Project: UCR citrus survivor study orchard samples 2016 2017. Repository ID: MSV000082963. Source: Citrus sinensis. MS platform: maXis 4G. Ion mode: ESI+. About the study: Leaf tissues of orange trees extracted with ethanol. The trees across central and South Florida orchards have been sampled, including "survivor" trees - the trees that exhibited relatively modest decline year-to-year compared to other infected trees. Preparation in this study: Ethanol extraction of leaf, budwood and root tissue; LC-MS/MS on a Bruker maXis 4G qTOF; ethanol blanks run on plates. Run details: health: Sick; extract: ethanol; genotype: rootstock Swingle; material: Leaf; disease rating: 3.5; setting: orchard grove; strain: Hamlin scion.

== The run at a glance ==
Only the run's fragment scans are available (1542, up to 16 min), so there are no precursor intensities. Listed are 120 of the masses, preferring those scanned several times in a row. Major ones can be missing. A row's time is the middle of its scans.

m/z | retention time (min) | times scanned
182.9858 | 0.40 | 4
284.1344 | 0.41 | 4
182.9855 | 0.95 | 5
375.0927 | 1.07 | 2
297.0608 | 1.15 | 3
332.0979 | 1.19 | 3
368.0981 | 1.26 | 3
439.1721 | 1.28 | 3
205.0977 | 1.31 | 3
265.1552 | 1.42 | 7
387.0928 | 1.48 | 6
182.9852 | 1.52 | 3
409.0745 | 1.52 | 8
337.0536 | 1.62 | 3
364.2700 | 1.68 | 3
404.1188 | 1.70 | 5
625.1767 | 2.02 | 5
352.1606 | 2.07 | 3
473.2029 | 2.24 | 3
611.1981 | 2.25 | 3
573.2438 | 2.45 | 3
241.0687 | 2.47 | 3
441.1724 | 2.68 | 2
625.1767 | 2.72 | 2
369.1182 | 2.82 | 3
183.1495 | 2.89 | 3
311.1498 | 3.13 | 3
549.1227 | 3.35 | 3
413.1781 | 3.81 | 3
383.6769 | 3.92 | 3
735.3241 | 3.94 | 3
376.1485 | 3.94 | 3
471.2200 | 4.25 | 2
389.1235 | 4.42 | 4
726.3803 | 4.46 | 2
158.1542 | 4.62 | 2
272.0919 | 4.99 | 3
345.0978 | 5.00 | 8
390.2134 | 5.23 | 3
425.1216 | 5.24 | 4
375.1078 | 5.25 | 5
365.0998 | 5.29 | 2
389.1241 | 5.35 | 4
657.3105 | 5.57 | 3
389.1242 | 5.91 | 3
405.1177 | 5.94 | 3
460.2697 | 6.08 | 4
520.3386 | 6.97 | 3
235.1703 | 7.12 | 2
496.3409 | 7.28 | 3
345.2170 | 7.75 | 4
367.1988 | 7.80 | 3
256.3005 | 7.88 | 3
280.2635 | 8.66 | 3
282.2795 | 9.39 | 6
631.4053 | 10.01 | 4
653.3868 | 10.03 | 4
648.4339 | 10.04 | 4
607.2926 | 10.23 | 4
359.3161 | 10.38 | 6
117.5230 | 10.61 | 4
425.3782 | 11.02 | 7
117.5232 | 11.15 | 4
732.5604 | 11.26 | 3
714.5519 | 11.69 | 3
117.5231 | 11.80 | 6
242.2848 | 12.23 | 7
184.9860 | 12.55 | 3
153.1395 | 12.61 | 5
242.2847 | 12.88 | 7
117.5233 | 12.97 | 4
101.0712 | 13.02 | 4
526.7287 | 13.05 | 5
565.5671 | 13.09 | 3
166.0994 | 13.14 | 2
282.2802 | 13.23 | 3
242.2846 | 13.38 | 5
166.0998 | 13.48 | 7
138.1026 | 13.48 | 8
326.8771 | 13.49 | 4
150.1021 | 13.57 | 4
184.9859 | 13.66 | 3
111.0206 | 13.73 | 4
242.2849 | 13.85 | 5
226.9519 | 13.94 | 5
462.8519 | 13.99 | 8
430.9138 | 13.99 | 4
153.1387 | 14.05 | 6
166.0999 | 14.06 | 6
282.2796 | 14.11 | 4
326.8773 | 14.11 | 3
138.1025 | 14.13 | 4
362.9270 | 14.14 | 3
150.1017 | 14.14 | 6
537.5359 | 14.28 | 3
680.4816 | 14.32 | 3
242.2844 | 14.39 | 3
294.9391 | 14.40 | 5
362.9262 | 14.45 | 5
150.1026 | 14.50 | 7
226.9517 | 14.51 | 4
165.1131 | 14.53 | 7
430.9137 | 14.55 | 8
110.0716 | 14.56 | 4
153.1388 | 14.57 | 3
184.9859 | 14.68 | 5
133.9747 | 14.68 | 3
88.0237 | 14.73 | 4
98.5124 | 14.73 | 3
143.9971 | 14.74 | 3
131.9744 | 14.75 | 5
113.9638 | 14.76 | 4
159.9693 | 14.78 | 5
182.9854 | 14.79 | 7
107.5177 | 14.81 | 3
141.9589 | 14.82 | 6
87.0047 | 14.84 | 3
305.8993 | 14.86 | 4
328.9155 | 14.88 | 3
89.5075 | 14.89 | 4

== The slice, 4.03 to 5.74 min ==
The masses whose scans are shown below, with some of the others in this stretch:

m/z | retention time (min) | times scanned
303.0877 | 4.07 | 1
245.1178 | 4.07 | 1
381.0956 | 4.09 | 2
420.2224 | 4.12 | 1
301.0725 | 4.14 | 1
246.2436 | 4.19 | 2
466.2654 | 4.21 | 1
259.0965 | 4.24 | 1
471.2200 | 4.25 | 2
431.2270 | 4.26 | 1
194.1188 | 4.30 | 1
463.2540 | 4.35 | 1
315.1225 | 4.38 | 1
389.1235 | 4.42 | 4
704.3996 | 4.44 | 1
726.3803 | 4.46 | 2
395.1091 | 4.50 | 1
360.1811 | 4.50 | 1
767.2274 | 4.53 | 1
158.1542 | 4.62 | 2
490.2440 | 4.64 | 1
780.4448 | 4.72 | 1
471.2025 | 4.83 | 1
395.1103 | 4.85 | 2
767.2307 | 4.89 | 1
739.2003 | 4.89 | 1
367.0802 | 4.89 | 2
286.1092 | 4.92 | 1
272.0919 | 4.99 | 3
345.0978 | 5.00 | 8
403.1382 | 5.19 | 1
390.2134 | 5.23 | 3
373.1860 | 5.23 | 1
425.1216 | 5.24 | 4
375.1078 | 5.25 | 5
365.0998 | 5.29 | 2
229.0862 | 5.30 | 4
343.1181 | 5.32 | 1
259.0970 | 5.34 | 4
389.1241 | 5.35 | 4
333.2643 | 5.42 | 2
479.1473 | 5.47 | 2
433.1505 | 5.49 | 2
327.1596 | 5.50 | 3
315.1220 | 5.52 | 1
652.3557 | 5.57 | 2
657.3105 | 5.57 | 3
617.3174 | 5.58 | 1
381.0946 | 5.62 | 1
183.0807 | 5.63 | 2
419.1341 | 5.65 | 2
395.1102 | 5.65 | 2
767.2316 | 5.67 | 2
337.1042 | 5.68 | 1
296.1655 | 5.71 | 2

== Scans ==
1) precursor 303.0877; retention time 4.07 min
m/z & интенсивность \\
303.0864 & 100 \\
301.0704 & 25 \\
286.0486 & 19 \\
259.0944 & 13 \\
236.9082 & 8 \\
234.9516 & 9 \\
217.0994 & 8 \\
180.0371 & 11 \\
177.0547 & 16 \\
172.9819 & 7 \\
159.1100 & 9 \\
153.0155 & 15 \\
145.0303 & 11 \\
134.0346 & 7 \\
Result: Best ion formula, uncertain: C16H15O6+.

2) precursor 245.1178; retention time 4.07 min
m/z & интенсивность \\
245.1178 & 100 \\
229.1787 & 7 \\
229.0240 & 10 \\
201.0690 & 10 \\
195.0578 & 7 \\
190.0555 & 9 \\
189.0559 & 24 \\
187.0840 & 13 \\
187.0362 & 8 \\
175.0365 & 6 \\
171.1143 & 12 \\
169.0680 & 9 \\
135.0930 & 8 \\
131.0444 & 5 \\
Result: Ion C15H17O3+, likely [M+H]+ of C15H16O3; structure open.

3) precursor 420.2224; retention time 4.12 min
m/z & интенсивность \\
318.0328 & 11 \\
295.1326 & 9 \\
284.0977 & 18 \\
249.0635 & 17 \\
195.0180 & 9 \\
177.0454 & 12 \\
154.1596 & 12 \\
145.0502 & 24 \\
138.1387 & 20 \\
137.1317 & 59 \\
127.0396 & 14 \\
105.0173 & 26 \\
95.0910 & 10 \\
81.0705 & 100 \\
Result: Best ion formula, uncertain: C19H34NO9+. Estimated probability 0.63.
Fragment ions:
  284.0977: C9H18NO9+
  154.1596: C10H20N+
  145.0502: C6H9O4+
  137.1317: C10H17+
  127.0396: C6H7O3+
  105.0173: C3H5O4+
  81.0705: C6H9+
Candidates for C19H30O9 [M+NH4]+, with the chance of each:
  C=CC(C)(CCC=C(C)C)OC1OC(COC(=O)CC(=O)O)C(O)C(O)C1O 0.32
  CC(C)=CCCC(C)=CCOC1OC(COC(=O)CC(=O)O)C(O)C(O)C1O 0.13
  none of these 0.55

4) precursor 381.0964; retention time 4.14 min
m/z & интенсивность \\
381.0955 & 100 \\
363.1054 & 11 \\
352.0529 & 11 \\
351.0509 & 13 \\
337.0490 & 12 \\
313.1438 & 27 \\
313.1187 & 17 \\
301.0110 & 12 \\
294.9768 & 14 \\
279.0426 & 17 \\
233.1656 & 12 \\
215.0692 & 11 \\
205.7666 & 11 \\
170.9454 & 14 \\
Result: Best ion formula, uncertain: C19H18NaO7+. This scan alone may not settle the call.

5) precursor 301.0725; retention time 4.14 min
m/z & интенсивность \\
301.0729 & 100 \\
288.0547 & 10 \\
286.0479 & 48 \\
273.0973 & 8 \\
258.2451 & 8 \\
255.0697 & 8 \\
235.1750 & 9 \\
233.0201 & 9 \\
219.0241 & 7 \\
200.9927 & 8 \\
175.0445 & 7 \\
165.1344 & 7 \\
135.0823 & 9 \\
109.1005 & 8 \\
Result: Best ion formula, uncertain: C16H13O6+.

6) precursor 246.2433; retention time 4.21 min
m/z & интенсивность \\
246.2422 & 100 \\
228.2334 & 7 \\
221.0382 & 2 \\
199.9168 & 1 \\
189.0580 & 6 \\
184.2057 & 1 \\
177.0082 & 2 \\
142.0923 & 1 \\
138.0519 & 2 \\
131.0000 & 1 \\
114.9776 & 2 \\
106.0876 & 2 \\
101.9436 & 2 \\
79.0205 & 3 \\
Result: The ion is C14H32NO2+.

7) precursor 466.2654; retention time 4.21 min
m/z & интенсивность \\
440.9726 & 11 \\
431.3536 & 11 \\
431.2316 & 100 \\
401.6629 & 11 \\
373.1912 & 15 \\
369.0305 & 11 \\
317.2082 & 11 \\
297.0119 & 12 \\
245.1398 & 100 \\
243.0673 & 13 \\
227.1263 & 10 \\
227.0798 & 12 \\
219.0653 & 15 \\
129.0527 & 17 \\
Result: The ion is C21H40NO10+. This scan alone may not settle the call.

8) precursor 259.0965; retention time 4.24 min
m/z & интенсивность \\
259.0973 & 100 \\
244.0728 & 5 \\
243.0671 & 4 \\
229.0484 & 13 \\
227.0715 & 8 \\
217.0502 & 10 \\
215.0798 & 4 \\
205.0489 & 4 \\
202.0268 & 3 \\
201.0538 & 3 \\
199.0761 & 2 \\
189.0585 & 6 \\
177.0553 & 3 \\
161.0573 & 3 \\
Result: Ion C15H15O4+, likely [M+H]+ of C15H14O4; structure open. Estimated probability 0.85.
Fragment ions:
  259.0973: C15H15O4+ precursor
  229.0484: C13H9O4+ (C2H6 lost)
  227.0715: C14H11O3+ (CH4O lost)
  217.0502: C12H9O4+ (C3H6 lost)
  205.0489: C11H9O4+ (C4H6 lost)
  201.0538: C12H9O3+ (C3H6O lost)
  199.0761: C13H11O2+ (C2H4O2 lost)
  177.0553: C10H9O3+ (C5H6O lost)
Candidates for C15H14O4 [M+H]+, with the chance of each:
  Xanthoxyletin, COc1c2c(cc3oc(=O)ccc13)OC(C)(C)C=C2 0.24
  5-Methoxyseselin, COc1cc2c(c3oc(=O)ccc13)C=CC(C)(C)O2 0.07
  none of these 0.69

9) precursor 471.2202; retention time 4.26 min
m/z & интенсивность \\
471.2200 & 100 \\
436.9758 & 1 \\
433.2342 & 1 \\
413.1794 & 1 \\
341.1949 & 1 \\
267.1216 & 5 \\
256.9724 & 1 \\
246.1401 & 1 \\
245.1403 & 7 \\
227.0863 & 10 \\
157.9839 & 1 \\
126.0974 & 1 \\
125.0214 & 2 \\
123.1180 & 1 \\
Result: Ion C21H36NaO10+, likely [M+Na]+ of C21H36O10; structure open. This scan alone may not settle the call. Estimated probability 0.91.
Fragment ions:
  471.2200: C21H36NaO10+ precursor
  227.0863: C18H11+
  125.0214: C4H6NaO3+
  123.1180: C9H15+

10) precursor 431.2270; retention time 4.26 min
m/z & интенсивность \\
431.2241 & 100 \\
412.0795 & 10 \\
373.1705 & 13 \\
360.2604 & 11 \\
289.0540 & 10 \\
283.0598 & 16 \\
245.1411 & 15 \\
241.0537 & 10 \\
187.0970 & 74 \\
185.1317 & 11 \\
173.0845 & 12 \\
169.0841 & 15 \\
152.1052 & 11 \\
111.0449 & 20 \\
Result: Best ion formula, uncertain: C21H35O9+.

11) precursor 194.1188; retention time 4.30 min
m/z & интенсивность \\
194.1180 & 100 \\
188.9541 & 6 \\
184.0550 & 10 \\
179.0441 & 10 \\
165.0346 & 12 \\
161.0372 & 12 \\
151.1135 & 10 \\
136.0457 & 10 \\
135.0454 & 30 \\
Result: Neutral losses: HNCO to 151.1135, C3H9N to 135.0454.

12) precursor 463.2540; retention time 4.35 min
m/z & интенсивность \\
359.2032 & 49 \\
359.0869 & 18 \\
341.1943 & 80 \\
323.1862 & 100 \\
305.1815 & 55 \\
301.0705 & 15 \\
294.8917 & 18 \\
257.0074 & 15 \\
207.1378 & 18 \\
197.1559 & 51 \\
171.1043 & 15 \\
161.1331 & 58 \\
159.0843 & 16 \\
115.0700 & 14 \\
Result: Small ions: 161.1331 C12H17+.

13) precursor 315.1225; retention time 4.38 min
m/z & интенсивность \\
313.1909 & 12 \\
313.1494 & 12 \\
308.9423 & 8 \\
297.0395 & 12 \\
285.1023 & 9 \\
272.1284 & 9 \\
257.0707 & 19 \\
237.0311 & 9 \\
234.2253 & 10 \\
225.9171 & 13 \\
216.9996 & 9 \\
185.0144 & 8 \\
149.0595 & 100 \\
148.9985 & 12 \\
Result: Ion C18H19O5+, likely [M+H]+ of C18H18O5; structure open. This scan alone may not settle the call. Estimated probability 0.74.
Fragment ions:
  149.0595: C9H9O2+
Candidates for C18H18O5 [M+H]+, with the chance of each:
  Diethylene glycol dibenzoate, O=C(OCCOCCOC(=O)c1ccccc1)c1ccccc1 0.12
  none of these 0.88

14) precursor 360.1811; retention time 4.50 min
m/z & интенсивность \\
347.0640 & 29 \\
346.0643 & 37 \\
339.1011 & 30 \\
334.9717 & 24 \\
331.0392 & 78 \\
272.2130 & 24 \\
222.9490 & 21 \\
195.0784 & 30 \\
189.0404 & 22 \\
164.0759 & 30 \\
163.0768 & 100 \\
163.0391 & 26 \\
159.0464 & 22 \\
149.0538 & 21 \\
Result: Best ion formula, uncertain: C20H26NO5+. Another ion of the same compound would help confirm this. Some main peaks are unassigned, so the spectrum may be mixed.

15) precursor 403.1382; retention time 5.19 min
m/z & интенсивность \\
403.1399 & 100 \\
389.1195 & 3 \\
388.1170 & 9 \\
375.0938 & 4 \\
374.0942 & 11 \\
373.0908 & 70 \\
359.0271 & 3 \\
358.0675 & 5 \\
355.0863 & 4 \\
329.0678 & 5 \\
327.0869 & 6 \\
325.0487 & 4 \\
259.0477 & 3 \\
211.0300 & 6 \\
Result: Ion C21H23O8+, likely [M+H]+ of C21H22O8; structure open. Estimated probability 0.97.
Fragment ions:
  403.1399: C21H23O8+ precursor
  373.0908: C19H17O8+ (C2H6 lost)
  329.0678: C17H13O7+ (C4H10O lost)
  327.0869: C18H15O6+ (C3H8O2 lost)
Candidates for C21H22O8 [M+H]+, with the chance of each:
  Hexamethylquercetagetin, COc1ccc(-c2oc3cc(OC)c(OC)c(OC)c3c(=O)c2OC)cc1OC 0.06
  Nobiletin, COc1ccc(-c2cc(=O)c3c(OC)c(OC)c(OC)c(OC)c3o2)cc1OC 0.05
  none of these 0.89

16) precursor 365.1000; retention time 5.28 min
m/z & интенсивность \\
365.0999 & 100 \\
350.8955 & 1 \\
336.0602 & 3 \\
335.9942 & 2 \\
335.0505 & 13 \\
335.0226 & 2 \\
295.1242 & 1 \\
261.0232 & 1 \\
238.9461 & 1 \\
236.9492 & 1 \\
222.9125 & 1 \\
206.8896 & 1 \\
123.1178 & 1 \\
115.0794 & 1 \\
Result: Ion C19H18NaO6+, likely [M+Na]+ of C19H18O6; structure open. Estimated probability 0.87.
Fragment ions:
  365.0999: C19H18NaO6+ precursor
  335.0505: C17H12NaO6+ (C2H6 lost)
Candidates for C19H18O6 [M+Na]+, with the chance of each:
  Scutellarein tetramethyl ether, COc1ccc(-c2cc(=O)c3c(OC)c(OC)c(OC)cc3o2)cc1 0.15
  6-Demethoxytangeretin, COc1ccc(-c2cc(=O)c3c(OC)cc(OC)c(OC)c3o2)cc1 0.07
  COc1ccc(C=C2Oc3cc(O)cc(C)c3C2=O)c(OC)c1OC 0.06
  COc1cc(OC)c2c(=O)cc(-c3cccc(OC)c3OC)oc2c1 0.03
  none of these 0.69

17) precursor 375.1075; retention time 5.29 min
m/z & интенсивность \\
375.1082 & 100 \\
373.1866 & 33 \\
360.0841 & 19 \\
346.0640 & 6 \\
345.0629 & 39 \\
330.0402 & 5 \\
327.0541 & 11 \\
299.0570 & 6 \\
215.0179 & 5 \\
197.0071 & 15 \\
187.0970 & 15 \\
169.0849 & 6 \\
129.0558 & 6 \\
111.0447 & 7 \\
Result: Ion C19H19O8+, likely [M+H]+ of C19H18O8; structure open. Estimated probability 0.95.
Fragment ions:
  375.1082: C19H19O8+ precursor
  345.0629: C17H13O8+ (C2H6 lost)
  299.0570: C16H11O6+ (C3H8O2 lost)
  215.0179: C8H7O7+
  197.0071: C8H5O6+
  169.0849: C9H13O3+
  129.0558: C6H9O3+
  111.0447: C6H7O2+

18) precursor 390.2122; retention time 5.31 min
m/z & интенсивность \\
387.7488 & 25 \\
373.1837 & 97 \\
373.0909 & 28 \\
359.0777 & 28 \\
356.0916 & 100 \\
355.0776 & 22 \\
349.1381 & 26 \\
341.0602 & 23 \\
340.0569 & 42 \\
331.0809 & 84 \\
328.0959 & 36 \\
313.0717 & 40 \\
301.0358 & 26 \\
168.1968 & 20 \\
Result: Best ion formula, uncertain: C19H28N5O4+. This scan alone may not settle the call.

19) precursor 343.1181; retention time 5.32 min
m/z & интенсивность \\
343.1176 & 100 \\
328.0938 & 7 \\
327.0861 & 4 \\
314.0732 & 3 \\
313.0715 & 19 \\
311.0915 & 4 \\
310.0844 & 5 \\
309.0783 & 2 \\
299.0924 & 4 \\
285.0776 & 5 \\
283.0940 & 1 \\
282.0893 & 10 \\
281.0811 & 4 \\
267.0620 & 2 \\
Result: Appears at about the same time as scan 16, and the two masses fit one molecule, C19H18O6, as [M+Na]+ there and [M+H]+ here. [M+H]+ of C19H18O6. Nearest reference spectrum Scutellarein tetramethyl ether, COc1ccc(-c2cc(=O)c3c(OC)c(OC)c(OC)cc3o2)cc1; the fit is partial, so an isomer is as likely. Alternative with the same formula: zapotin (COc1cccc(OC)c1-c1cc(=O)c2c(OC)c(OC)ccc2o1).
Fragment ions:
  343.1176: C19H19O6+ precursor
  327.0861: C18H15O6+ (CH4 lost)
  313.0715: C17H13O6+ (C2H6 lost)
  311.0915: C18H15O5+ (CH4O lost)
  299.0924: C17H15O5+ (C2H4O lost)
  285.0776: C16H13O5+ (C3H6O lost)
  281.0811: C17H13O4+ (C2H6O2 lost)

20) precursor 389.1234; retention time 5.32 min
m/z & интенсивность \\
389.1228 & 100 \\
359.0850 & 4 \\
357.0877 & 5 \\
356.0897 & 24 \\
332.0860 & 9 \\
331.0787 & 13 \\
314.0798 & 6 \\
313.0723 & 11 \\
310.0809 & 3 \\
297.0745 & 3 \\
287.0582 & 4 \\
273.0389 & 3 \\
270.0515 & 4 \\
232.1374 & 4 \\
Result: Tentatively Artemetin, COc1ccc(-c2oc3cc(OC)c(OC)c(O)c3c(=O)c2OC)cc1OC or a related isomer (C20H20O8, [M+H]+). Estimated probability 0.51. Likely class: Flavonoids. This scan alone may not settle the call.
Fragment ions:
  389.1228: C20H21O8+ precursor
  331.0787: C17H15O7+ (C3H6O lost)
  313.0723: C17H13O6+ (C3H8O2 lost)
  297.0745: C17H13O5+ (C3H8O3 lost)
  273.0389: C14H9O6+
Candidates for C20H20O8 [M+H]+, with the chance of each:
  Artemetin, COc1ccc(-c2oc3cc(OC)c(OC)c(O)c3c(=O)c2OC)cc1OC 0.23
  COc1ccc(-c2oc3c(OC)c(OC)cc(OC)c3c(=O)c2O)cc1OC 0.03
  none of these 0.74

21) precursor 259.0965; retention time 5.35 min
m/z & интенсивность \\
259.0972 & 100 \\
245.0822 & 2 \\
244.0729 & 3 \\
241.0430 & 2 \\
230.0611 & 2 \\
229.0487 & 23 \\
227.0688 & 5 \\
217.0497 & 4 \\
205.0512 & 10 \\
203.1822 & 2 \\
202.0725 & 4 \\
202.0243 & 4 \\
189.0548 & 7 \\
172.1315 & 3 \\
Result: Ion C15H15O4+, likely [M+H]+ of C15H14O4; structure open. Estimated probability 0.74.
Fragment ions:
  259.0972: C15H15O4+ precursor
  245.0822: C14H13O4+ (CH2 lost)
  229.0487: C13H9O4+ (C2H6 lost)
  227.0688: C14H11O3+ (CH4O lost)
  217.0497: C12H9O4+ (C3H6 lost)
  189.0548: C11H9O3+ (C4H6O lost)
Candidates for C15H14O4 [M+H]+, with the chance of each:
  5-Methoxyseselin, COc1cc2c(c3oc(=O)ccc13)C=CC(C)(C)O2 0.12
  Alloxanthoxyletin, COc1cc2oc(=O)ccc2c2c1C=CC(C)(C)O2 0.05
  none of these 0.83

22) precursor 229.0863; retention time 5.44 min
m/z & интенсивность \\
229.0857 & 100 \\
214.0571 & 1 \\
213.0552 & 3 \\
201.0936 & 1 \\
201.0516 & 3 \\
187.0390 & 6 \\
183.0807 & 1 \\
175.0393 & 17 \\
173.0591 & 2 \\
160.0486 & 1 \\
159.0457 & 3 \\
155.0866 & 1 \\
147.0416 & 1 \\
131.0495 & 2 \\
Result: Ion C14H13O3+, likely [M+H]+ of C14H12O3; structure open. Estimated probability 0.83. Likely class: Coumarins and derivatives.
Fragment ions:
  229.0857: C14H13O3+ precursor
  213.0552: C13H9O3+ (CH4 lost)
  187.0390: C11H7O3+ (C3H6 lost)
  183.0807: C13H11O+ (CH2O2 lost)
  175.0393: C10H7O3+ (C4H6 lost)
  173.0591: C11H9O2+ (C3H4O lost)
  155.0866: C12H11+ (C2H2O3 lost)
  131.0495: C9H7O+ (C5H6O2 lost)
Candidates for C14H12O3 [M+H]+, with the chance of each:
  Seselin, CC1(C)C=Cc2c(ccc3ccc(=O)oc23)O1 0.09
  angenomalin, C=C(C)C1Cc2c(ccc3ccc(=O)oc23)O1 0.07
  none of these 0.84

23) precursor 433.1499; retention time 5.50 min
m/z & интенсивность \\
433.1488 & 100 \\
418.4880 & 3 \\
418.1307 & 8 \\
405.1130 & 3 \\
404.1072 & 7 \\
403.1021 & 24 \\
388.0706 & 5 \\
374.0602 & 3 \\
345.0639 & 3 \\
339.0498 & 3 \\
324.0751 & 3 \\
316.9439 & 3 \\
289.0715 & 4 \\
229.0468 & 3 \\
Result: The ion is C22H25O9+.

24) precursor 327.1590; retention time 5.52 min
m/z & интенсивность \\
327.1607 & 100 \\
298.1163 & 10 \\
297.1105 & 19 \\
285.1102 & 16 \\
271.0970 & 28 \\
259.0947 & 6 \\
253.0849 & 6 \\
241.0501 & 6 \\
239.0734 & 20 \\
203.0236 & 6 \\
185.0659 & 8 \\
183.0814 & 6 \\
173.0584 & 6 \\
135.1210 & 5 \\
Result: The ion is C20H23O4+.

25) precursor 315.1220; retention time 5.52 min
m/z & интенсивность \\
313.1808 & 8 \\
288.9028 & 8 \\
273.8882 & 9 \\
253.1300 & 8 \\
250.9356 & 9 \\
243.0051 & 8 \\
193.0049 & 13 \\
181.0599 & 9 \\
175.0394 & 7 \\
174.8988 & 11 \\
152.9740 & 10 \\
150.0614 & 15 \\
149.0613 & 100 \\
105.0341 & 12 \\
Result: Best ion formula, uncertain: C18H19O5+. This scan alone may not settle the call. Some main peaks are unassigned, so the spectrum may be mixed.

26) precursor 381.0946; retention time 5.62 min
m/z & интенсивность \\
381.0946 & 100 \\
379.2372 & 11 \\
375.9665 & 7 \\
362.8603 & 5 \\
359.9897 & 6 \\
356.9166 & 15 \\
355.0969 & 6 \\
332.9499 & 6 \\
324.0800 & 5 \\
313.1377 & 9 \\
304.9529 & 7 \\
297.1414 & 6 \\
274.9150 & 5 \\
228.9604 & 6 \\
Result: Best ion formula, uncertain: C19H18NaO7+. This scan alone may not settle the call.

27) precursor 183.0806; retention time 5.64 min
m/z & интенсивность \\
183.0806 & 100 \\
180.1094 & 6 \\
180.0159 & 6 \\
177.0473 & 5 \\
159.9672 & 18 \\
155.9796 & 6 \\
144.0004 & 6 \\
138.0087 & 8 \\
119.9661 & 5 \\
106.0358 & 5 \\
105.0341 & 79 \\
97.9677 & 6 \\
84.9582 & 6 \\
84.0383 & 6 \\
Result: [M+H]+ of C13H10O, probably Benzophenone, O=C(c1ccccc1)c1ccccc1. Estimated probability 0.88. Likely class: Benzene and substituted derivatives.
Fragment ions:
  183.0806: C13H11O+ precursor
  105.0341: C7H5O+ benzoyl
Candidates for C13H10O [M+H]+, with the chance of each:
  Benzophenone, O=C(c1ccccc1)c1ccccc1 0.88
  none of these 0.12

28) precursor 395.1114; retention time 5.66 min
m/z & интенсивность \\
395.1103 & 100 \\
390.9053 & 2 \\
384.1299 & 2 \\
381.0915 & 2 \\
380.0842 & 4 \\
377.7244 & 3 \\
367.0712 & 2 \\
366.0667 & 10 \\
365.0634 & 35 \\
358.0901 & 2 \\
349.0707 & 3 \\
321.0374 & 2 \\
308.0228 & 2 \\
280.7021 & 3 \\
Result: [M+Na]+ of C20H20O7; probably Tangeritin, COc1ccc(-c2cc(=O)c3c(OC)c(OC)c(OC)c(OC)c3o2)cc1 or a near isomer. Estimated probability 0.71.
Fragment ions:
  395.1103: C20H20NaO7+ precursor
  381.0915: C19H18NaO7+ (CH2 lost)
  365.0634: C18H14NaO7+ (C2H6 lost)
  349.0707: C18H14NaO6+ (C2H6O lost)
  321.0374: C16H10NaO6+ (C4H10O lost)
Candidates for C20H20O7 [M+Na]+, with the chance of each:
  Tangeritin, COc1ccc(-c2cc(=O)c3c(OC)c(OC)c(OC)c(OC)c3o2)cc1 0.31
  5,6,7,8-tetramethoxy-2-(2-methoxyphenyl)chromen-4-one, COc1ccccc1-c1cc(=O)c2c(OC)c(OC)c(OC)c(OC)c2o1 0.05
  Sinensetin, COc1ccc(-c2cc(=O)c3c(OC)c(OC)c(OC)cc3o2)cc1OC 0.04
  none of these 0.60

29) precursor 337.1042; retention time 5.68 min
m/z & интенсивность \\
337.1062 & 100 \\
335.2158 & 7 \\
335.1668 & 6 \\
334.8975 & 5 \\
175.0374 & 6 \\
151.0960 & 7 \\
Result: The ion is C18H18NaO5+. Another ion of the same compound would help confirm this.

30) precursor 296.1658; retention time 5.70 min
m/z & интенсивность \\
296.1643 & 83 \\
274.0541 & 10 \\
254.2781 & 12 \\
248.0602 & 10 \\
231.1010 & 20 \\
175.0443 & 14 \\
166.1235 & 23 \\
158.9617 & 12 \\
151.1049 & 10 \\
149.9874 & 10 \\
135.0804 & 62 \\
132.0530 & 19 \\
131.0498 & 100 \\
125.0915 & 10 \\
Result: Best ion formula, uncertain: C19H22NO2+. Estimated probability 0.53.
Fragment ions:
  296.1643: C19H22NO2+ precursor
  166.1235: C10H16NO+
  135.0804: C9H11O+
  131.0498: C9H7O+
Candidates for C19H21NO2 [M+H]+, with the chance of each:
  Herclavine, COc1ccc(CCN(C)C(=O)C=Cc2ccccc2)cc1 0.46
  none of these 0.54

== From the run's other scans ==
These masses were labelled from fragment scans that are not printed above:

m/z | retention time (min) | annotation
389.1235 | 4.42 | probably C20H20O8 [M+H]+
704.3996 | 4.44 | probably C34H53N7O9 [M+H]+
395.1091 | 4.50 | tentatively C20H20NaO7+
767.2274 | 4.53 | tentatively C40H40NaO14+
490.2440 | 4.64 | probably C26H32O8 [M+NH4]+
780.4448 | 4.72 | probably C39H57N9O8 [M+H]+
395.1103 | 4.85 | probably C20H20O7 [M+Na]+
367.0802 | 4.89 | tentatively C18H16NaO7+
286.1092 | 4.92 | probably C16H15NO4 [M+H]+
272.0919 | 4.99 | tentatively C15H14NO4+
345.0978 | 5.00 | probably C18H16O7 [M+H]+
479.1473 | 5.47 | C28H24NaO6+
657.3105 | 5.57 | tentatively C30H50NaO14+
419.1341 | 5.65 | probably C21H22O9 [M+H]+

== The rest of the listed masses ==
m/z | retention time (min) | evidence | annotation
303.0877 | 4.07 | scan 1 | tentatively C16H15O6+
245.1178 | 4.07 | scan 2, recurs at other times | probably C15H16O3 [M+H]+ (perhaps background, or a peak's tail)
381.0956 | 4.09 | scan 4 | tentatively C19H18NaO7+
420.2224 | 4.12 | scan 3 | tentatively C19H34NO9+
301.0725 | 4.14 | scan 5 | tentatively C16H13O6+
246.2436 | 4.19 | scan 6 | probably C14H32NO2+
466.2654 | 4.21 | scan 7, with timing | probably [M+NH4]+ of the molecule that gives 471.2200 (C21H36O10)
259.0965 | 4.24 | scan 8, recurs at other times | probably C15H14O4 [M+H]+ (perhaps background, or a peak's tail)
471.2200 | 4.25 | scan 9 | probably C21H36O10 [M+Na]+
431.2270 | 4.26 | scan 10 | tentatively C21H35O9+
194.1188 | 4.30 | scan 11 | unlabelled
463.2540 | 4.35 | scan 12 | unlabelled
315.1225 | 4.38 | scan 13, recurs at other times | probably C18H18O5 [M+H]+ (perhaps background, or a peak's tail)
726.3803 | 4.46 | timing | probably [M+Na]+ of the molecule that gives 704.3996 (C34H53N7O9)
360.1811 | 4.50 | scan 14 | tentatively C20H26NO5+ (the spectrum may be mixed)
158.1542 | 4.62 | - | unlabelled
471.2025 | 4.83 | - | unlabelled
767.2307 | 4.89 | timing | probably [2M+Na]+ of the molecule that gives 395.1103 (C20H20O7)
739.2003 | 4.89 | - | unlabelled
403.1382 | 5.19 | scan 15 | probably C21H22O8 [M+H]+
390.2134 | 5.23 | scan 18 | tentatively C19H28N5O4+
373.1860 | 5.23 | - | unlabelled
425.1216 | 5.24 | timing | probably [M+Na]+ of the molecule that gives 403.1382 (C21H22O8)
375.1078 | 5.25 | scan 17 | probably C19H18O8 [M+H]+
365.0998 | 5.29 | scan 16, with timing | probably [M+Na]+ of the molecule that gives 343.1181 (tentatively Scutellarein tetramethyl ether or an isomer)
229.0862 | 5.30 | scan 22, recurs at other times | probably C14H12O3 [M+H]+ (perhaps background, or a peak's tail)
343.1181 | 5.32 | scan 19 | tentatively Scutellarein tetramethyl ether or an isomer, C19H18O6 [M+H]+
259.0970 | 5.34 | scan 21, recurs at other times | probably C15H14O4 [M+H]+ (perhaps background, or a peak's tail)
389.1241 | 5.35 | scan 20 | tentatively Artemetin or an isomer, C20H20O8 [M+H]+
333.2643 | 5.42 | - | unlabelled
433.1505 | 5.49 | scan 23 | probably C22H25O9+
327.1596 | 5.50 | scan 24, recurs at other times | probably C20H23O4+ (perhaps background, or a peak's tail)
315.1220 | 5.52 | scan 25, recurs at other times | tentatively C18H19O5+ (the spectrum may be mixed) (perhaps background, or a peak's tail)
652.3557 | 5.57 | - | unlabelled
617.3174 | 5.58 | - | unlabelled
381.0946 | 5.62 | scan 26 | tentatively C19H18NaO7+
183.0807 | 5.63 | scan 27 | likely Benzophenone, C13H10O [M+H]+, usually a lab contaminant
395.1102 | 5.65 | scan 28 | likely Tangeritin or an isomer, C20H20O7 [M+Na]+
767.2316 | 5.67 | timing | probably [2M+Na]+ of the molecule that gives 395.1102 (likely Tangeritin or an isomer)
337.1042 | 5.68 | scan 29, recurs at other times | probably C18H18NaO5+ (perhaps background, or a peak's tail)
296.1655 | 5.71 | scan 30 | tentatively C19H22NO2+

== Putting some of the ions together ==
- At 4.25 min, 2 masses probably come from one molecule, C21H36O10: 471.2200 [M+Na]+ and 466.2654 [M+NH4]+.
- At 4.44 min, 2 masses probably come from one molecule, C34H53N7O9: 704.3996 [M+H]+ and 726.3803 [M+Na]+.
- At 4.85 min, 2 masses probably come from one molecule, C20H20O7: 395.1103 [M+Na]+ and 767.2307 [2M+Na]+.
- At 5.19 min, 2 masses probably come from one molecule, C21H22O8: 403.1382 [M+H]+ and 425.1216 [M+Na]+.
- At 5.32 min, 2 masses probably come from one molecule, tentatively Scutellarein tetramethyl ether or an isomer (C19H18O6): 343.1181 [M+H]+ and 365.0998 [M+Na]+.
- At 5.65 min, 2 masses probably come from one molecule, likely Tangeritin or an isomer (C20H20O7): 395.1102 [M+Na]+ and 767.2316 [2M+Na]+.